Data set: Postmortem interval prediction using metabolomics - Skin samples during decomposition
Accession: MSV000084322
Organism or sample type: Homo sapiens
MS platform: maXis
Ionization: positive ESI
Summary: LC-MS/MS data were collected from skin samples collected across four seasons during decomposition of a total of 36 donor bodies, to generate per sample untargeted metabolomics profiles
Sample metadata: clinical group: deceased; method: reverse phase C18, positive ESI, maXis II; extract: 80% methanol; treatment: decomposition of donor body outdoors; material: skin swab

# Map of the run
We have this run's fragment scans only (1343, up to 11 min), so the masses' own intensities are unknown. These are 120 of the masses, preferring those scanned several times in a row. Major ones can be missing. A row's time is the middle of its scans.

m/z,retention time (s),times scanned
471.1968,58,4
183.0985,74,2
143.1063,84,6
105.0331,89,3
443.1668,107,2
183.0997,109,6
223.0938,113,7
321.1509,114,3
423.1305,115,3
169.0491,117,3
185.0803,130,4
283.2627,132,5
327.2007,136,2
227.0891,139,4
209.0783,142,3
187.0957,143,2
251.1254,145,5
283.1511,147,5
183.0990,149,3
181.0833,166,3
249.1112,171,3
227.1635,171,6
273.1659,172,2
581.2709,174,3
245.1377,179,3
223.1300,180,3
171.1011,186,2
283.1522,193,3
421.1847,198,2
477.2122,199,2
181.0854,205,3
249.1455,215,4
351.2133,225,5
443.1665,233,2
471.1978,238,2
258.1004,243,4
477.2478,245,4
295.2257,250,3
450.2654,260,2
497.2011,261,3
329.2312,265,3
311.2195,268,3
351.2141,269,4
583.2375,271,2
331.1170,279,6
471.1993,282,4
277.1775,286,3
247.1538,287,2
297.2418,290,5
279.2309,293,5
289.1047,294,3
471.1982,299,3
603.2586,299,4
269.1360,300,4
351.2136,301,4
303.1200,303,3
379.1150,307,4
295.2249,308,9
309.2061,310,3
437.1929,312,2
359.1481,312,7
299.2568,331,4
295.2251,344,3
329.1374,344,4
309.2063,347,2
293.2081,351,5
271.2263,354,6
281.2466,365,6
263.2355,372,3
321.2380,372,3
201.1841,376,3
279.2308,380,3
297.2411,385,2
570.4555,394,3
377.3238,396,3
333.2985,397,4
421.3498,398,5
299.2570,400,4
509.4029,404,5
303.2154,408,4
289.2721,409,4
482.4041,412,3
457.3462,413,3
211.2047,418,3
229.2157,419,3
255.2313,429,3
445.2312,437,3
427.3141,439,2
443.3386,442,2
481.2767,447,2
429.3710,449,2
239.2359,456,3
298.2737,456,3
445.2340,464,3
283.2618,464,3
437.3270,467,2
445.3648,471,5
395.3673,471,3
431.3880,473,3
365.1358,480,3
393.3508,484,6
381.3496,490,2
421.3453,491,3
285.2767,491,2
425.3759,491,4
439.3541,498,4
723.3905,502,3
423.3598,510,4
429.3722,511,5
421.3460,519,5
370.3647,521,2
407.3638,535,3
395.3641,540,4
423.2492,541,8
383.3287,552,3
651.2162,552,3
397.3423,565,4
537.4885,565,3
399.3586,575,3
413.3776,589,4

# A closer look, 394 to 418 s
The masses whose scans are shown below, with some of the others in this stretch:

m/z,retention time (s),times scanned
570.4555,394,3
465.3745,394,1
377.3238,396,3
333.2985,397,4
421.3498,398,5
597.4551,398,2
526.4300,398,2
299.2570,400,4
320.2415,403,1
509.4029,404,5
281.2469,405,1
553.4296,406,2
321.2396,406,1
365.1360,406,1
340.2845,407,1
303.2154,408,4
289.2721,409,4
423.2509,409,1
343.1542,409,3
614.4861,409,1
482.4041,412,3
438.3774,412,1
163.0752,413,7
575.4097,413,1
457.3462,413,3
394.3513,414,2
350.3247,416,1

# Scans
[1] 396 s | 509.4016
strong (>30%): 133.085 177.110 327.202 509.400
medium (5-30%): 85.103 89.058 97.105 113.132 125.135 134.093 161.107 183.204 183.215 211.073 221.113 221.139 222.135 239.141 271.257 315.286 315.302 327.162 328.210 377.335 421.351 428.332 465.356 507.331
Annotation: Tentative composition C27H57O8+. This scan alone may not settle the call.
Chance of each structure for C27H56O8 [M+H]+: CCCCCCCCCCCCCOCCOCCOCCOCCOCCOCCOCCO 0.04 | CCCCCCCOCCOCCOCCOCCOCCOCCOCCOCCCCCC 0.03 | CCCCCCCCOCCOCCOCCOCCOCCOCCOCCOCCCCC 0.03 | CCCCCCCCCCCCC(COCCOCCOCCOCCOCCOCCO)OC 0.03 | CCCCCCCCC(CCCC)OCCOCCOCCOCCOCCOCCOCCO 0.03 | not listed 0.84
Fragment ions: 509.400 precursor | 421.351 C23H49O6+ (C4H8O2 lost) | 327.202 C14H31O8+ | 113.132 C8H17+

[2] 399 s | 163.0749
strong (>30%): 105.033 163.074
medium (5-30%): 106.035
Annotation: Ion formula C10H11O2+; adduct and structure open.
Chance of each structure: Benzoylacetone, CC(=O)CC(=O)c1ccccc1 as [M+H]+ 0.16 | Allyl benzoate, C=CCOC(=O)c1ccccc1 as [M+H]+ 0.16 | 3-hydroxypropyl benzoate, O=C(OCCCO)c1ccccc1 as [M+H-H2O]+ 0.04 | not listed 0.64
Fragment ions: 163.074 precursor | 105.033 C7H5O+ (C3H6O lost)

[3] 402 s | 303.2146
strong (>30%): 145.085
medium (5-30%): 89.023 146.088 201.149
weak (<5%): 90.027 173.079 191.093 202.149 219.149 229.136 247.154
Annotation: [M+H]+ of C16H30O5, probably dibutyl 2-butoxybutanedioate, CCCCOC(=O)CC(OCCCC)C(=O)OCCCC.
Chance of each structure for C16H30O5 [M+H]+: dibutyl 2-butoxybutanedioate, CCCCOC(=O)CC(OCCCC)C(=O)OCCCC 0.72 | bis(2-methylpropyl) 2-(2-methylpropoxy)butanedioate, CC(C)COC(=O)CC(OCC(C)C)C(=O)OCC(C)C 0.03 | not listed 0.25
Fragment ions: 201.149 C11H21O3+ | 145.085 C7H13O3+ | 89.023 C3H5O3+

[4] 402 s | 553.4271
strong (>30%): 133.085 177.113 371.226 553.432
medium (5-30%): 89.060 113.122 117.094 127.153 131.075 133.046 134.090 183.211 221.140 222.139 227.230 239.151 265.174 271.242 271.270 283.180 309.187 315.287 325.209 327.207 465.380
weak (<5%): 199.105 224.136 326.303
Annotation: Tentative composition C29H61O9+. This scan alone may not settle the call.
Chance of each structure for C29H60O9 [M+H]+: CCCCCCCCCCCCCOCCOCCOCCOCCOCCOCCOCCOCCO 0.07 | CC(C)CCCCCCCCCCOCCOCCOCCOCCOCCOCCOCCOCCO 0.04 | not listed 0.89
Fragment ions: 553.432 precursor | 465.380 C25H53O7+ (C4H8O2 lost) | 371.226 C16H35O9+ | 315.287 C19H39O3+ | 271.242 C20H31+ | 239.151 C10H23O6+ | 221.140 C10H21O5+ | 183.211 C13H27+ | 177.113 C8H17O4+ | 133.085 C6H13O3+ | 89.060 C4H9O2+

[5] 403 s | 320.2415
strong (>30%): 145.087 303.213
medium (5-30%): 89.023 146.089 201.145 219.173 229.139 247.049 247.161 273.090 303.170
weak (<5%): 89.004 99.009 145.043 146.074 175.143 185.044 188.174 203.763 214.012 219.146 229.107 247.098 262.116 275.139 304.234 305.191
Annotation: Elutes with scan 3, and the two masses fit one molecule, C16H30O5, as [M+H]+ there and [M+NH4]+ here. That would make the ion C16H34NO5+.
Fragment ions: 219.173 C15H23O+ | 145.087 C7H13O3+ | 89.023 C3H5O3+

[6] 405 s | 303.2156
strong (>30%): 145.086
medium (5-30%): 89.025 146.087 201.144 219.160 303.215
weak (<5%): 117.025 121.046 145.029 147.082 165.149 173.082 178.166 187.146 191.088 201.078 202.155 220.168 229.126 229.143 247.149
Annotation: Ion C16H31O5+, likely [M+H]+ of C16H30O5; structure open. Likely class: Fatty Acyls.
Chance of each structure for C16H30O5 [M+H]+: dibutyl 2-butoxybutanedioate, CCCCOC(=O)CC(OCCCC)C(=O)OCCCC 0.50 | bis(2-methylpropyl) 2-(2-methylpropoxy)butanedioate, CC(C)COC(=O)CC(OCC(C)C)C(=O)OCC(C)C 0.15 | not listed 0.35
Fragment ions: 303.215 precursor | 219.160 C11H23O4+ (C5H8O lost) | 145.086 C7H13O3+ | 89.025 C3H5O3+

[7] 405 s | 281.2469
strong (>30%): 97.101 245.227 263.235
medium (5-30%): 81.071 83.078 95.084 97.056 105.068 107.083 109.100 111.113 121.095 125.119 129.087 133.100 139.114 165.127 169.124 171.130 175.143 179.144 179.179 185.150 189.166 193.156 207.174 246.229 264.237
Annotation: Ion formula C18H33O2+; adduct and structure open. This scan alone may not settle the call.
Fragment ions: 263.235 C18H31O+ (H2O lost) | 245.227 C18H29+ (2 H2O lost) | 207.174 C14H23O+ (C4H10O lost) | 179.179 C13H23+ | 179.144 C12H19O+ | 169.124 C10H17O2+ | 165.127 C11H17O+ | 133.100 C10H13+ | 109.100 C8H13+ | 97.101 C7H13+ | 81.071 C6H9+

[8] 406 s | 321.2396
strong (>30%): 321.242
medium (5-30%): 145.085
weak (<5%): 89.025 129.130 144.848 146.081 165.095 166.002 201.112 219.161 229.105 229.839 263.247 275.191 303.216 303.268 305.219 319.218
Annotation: Ion formula C18H34NaO3+; adduct and structure open. This ion alone may not settle the call.

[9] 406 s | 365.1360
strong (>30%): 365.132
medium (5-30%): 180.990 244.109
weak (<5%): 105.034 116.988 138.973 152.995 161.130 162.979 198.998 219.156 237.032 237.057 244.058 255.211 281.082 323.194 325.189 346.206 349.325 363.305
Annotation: Tentatively Di(propylene glycol) dibenzoate, CC(COCC(C)OC(=O)c1ccccc1)OC(=O)c1ccccc1 or a related isomer (C20H22O5, [M+Na]+). This ion alone may not settle the call.
Fragment ions: 365.132 precursor | 281.082 C17H13O4+ | 237.057 C15H9O3+ | 105.034 C7H5O+

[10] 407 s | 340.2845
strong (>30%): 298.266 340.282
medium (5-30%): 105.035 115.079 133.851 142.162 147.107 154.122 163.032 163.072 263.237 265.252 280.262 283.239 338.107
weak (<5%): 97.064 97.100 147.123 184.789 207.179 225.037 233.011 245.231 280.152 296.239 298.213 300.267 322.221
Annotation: Tentative composition C20H38NO3+. This scan alone may not settle the call.

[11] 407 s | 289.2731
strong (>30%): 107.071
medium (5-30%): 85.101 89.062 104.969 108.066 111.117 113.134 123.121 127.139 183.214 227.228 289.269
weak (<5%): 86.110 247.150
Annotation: Ion C17H37O3+, likely [M+H]+ of C17H36O3; structure open. Likely class: Organooxygen compounds.
Fragment ions: 113.134 C8H17+ | 111.117 C8H15+ | 107.071 C4H11O3+ | 85.101 C6H13+

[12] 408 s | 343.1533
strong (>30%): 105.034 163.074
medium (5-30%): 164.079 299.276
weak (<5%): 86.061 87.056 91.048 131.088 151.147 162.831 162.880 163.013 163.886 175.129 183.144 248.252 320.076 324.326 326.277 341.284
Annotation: Ion formula C20H23O5+; adduct and structure open. This scan alone may not settle the call. Some main peaks are unassigned, so the spectrum may be mixed.

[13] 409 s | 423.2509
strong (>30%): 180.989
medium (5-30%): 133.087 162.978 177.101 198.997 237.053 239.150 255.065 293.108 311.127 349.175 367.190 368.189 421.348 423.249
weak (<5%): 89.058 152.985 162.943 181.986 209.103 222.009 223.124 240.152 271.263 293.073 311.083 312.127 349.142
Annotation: [M+H]+ of C20H39O7P, probably dibutyl 2-dibutoxyphosphorylbutanedioate, CCCCOC(=O)CC(C(=O)OCCCC)P(=O)(OCCCC)OCCCC. This scan alone may not settle the call.
Chance of each structure for C20H39O7P [M+H]+: dibutyl 2-dibutoxyphosphorylbutanedioate, CCCCOC(=O)CC(C(=O)OCCCC)P(=O)(OCCCC)OCCCC 0.71 | not listed 0.29
Fragment ions: 423.249 precursor | 367.190 C16H32O7P+ (C4H8 lost) | 349.175 C16H30O6P+ (C4H10O lost) | 311.127 C12H24O7P+ | 255.065 C8H16O7P+ | 237.053 C8H14O6P+ | 180.989 C4H6O6P+ | 162.978 C4H4O5P+ | 133.087 C6H13O3+

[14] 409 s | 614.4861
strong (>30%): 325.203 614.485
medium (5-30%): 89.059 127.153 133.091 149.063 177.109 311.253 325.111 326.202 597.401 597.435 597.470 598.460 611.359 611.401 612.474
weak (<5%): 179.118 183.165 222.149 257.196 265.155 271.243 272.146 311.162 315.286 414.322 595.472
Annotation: Tentative composition C31H68NO10+. This scan alone may not settle the call.

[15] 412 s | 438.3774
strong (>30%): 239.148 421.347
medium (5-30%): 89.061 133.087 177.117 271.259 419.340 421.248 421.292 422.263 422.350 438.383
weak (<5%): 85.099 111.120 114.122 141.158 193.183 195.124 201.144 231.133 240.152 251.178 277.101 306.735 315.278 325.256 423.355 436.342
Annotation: Tentative composition C23H52NO6+. This scan alone may not settle the call.

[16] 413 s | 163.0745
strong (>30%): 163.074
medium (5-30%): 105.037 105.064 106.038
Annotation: Ion formula C10H11O2+; adduct and structure open. This scan alone may not settle the call.

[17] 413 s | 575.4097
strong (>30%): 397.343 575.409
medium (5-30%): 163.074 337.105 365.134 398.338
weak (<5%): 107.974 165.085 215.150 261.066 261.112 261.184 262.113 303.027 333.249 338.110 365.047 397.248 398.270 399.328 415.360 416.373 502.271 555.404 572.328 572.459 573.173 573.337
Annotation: Ion C29H60NaO9+, likely [M+Na]+ of C29H60O9; structure open. Likely class: Organooxygen compounds. This ion alone may not settle the call.
Fragment ions: 575.409 precursor | 415.360 C28H47O2+

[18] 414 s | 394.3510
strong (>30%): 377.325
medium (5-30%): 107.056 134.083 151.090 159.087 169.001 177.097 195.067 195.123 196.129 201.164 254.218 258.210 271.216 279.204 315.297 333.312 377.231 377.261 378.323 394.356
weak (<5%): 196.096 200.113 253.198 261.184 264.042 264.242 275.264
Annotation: Ion C21H48NO5+, likely [M+NH4]+ of C21H44O5; structure open. Likely class: Organooxygen compounds. This scan alone may not settle the call.
Chance of each structure for C21H44O5 [M+NH4]+: 2-[2-[2-(2-tridecoxyethoxy)ethoxy]ethoxy]ethanol, CCCCCCCCCCCCCOCCOCCOCCOCCO 0.21 | 2-[2-[2-[2-(11-methyldodecoxy)ethoxy]ethoxy]ethoxy]ethanol, CC(C)CCCCCCCCCCOCCOCCOCCOCCO 0.09 | CCCCCCCCCC(C)CCOCCOCCOCCOCCO (in silico) 0.03 | not listed 0.67
Fragment ions: 394.356 precursor | 378.323 C20H44NO5+ (CH4 lost) | 377.325 C21H45O5+ (NH3 lost) | 201.164 C15H21+ | 195.123 C8H19O5+

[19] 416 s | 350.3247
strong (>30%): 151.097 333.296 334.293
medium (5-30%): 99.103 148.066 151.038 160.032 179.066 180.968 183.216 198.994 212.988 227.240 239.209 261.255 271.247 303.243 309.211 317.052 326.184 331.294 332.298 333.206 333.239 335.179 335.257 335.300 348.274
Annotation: Tentative composition C19H44NO4+.
Fragment ions: 334.293 C18H40NO4+ (CH4 lost) | 333.296 C19H41O4+ (NH3 lost) | 261.255 C19H33+ | 151.097 C6H15O4+

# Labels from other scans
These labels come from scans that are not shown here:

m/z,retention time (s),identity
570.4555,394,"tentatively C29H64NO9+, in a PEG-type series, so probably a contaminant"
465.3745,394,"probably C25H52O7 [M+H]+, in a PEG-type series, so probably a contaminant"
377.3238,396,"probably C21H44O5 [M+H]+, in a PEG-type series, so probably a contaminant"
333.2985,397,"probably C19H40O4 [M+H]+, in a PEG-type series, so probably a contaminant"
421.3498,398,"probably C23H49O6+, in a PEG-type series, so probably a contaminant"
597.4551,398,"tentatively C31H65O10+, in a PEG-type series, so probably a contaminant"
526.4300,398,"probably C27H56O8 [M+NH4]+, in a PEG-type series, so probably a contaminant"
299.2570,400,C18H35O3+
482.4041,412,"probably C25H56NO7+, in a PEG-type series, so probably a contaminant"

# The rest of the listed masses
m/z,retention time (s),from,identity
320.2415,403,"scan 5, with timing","probably [M+NH4]+ of the molecule that gives 303.2154 (likely dibutyl 2-butoxybutanedioate), usually a lab contaminant"
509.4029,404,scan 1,"tentatively C27H57O8+, in a PEG-type series, so probably a contaminant"
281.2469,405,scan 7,probably C18H33O2+
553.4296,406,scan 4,"tentatively C29H61O9+, in a PEG-type series, so probably a contaminant"
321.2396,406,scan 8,probably C18H34NaO3+
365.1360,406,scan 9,"tentatively Di(propylene glycol) dibenzoate or an isomer, C20H22O5 [M+Na]+, usually a lab contaminant"
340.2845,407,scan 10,tentatively C20H38NO3+
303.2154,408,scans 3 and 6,"likely dibutyl 2-butoxybutanedioate, C16H30O5 [M+H]+, usually a lab contaminant"
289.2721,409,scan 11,"probably C17H36O3 [M+H]+, in a PEG-type series, so probably a contaminant"
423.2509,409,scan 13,"likely dibutyl 2-dibutoxyphosphorylbutanedioate, C20H39O7P [M+H]+, usually a lab contaminant"
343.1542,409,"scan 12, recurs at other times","probably C20H23O5+ (the spectrum may be mixed) (perhaps background, or a peak's tail)"
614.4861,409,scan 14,"tentatively C31H68NO10+, in a PEG-type series, so probably a contaminant"
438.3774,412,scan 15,"tentatively C23H52NO6+, in a PEG-type series, so probably a contaminant"
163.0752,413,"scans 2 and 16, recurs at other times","C10H11O2+ (perhaps background, or a peak's tail)"
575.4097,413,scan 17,probably C29H60O9 [M+Na]+
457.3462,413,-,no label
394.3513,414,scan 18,"probably C21H44O5 [M+NH4]+, in a PEG-type series, so probably a contaminant"
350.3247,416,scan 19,"tentatively C19H44NO4+, in a PEG-type series, so probably a contaminant"

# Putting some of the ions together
- At 408 s, 2 masses probably come from one molecule, likely dibutyl 2-butoxybutanedioate (C16H30O5), usually a lab contaminant: 303.2154 [M+H]+ and 320.2415 [M+NH4]+.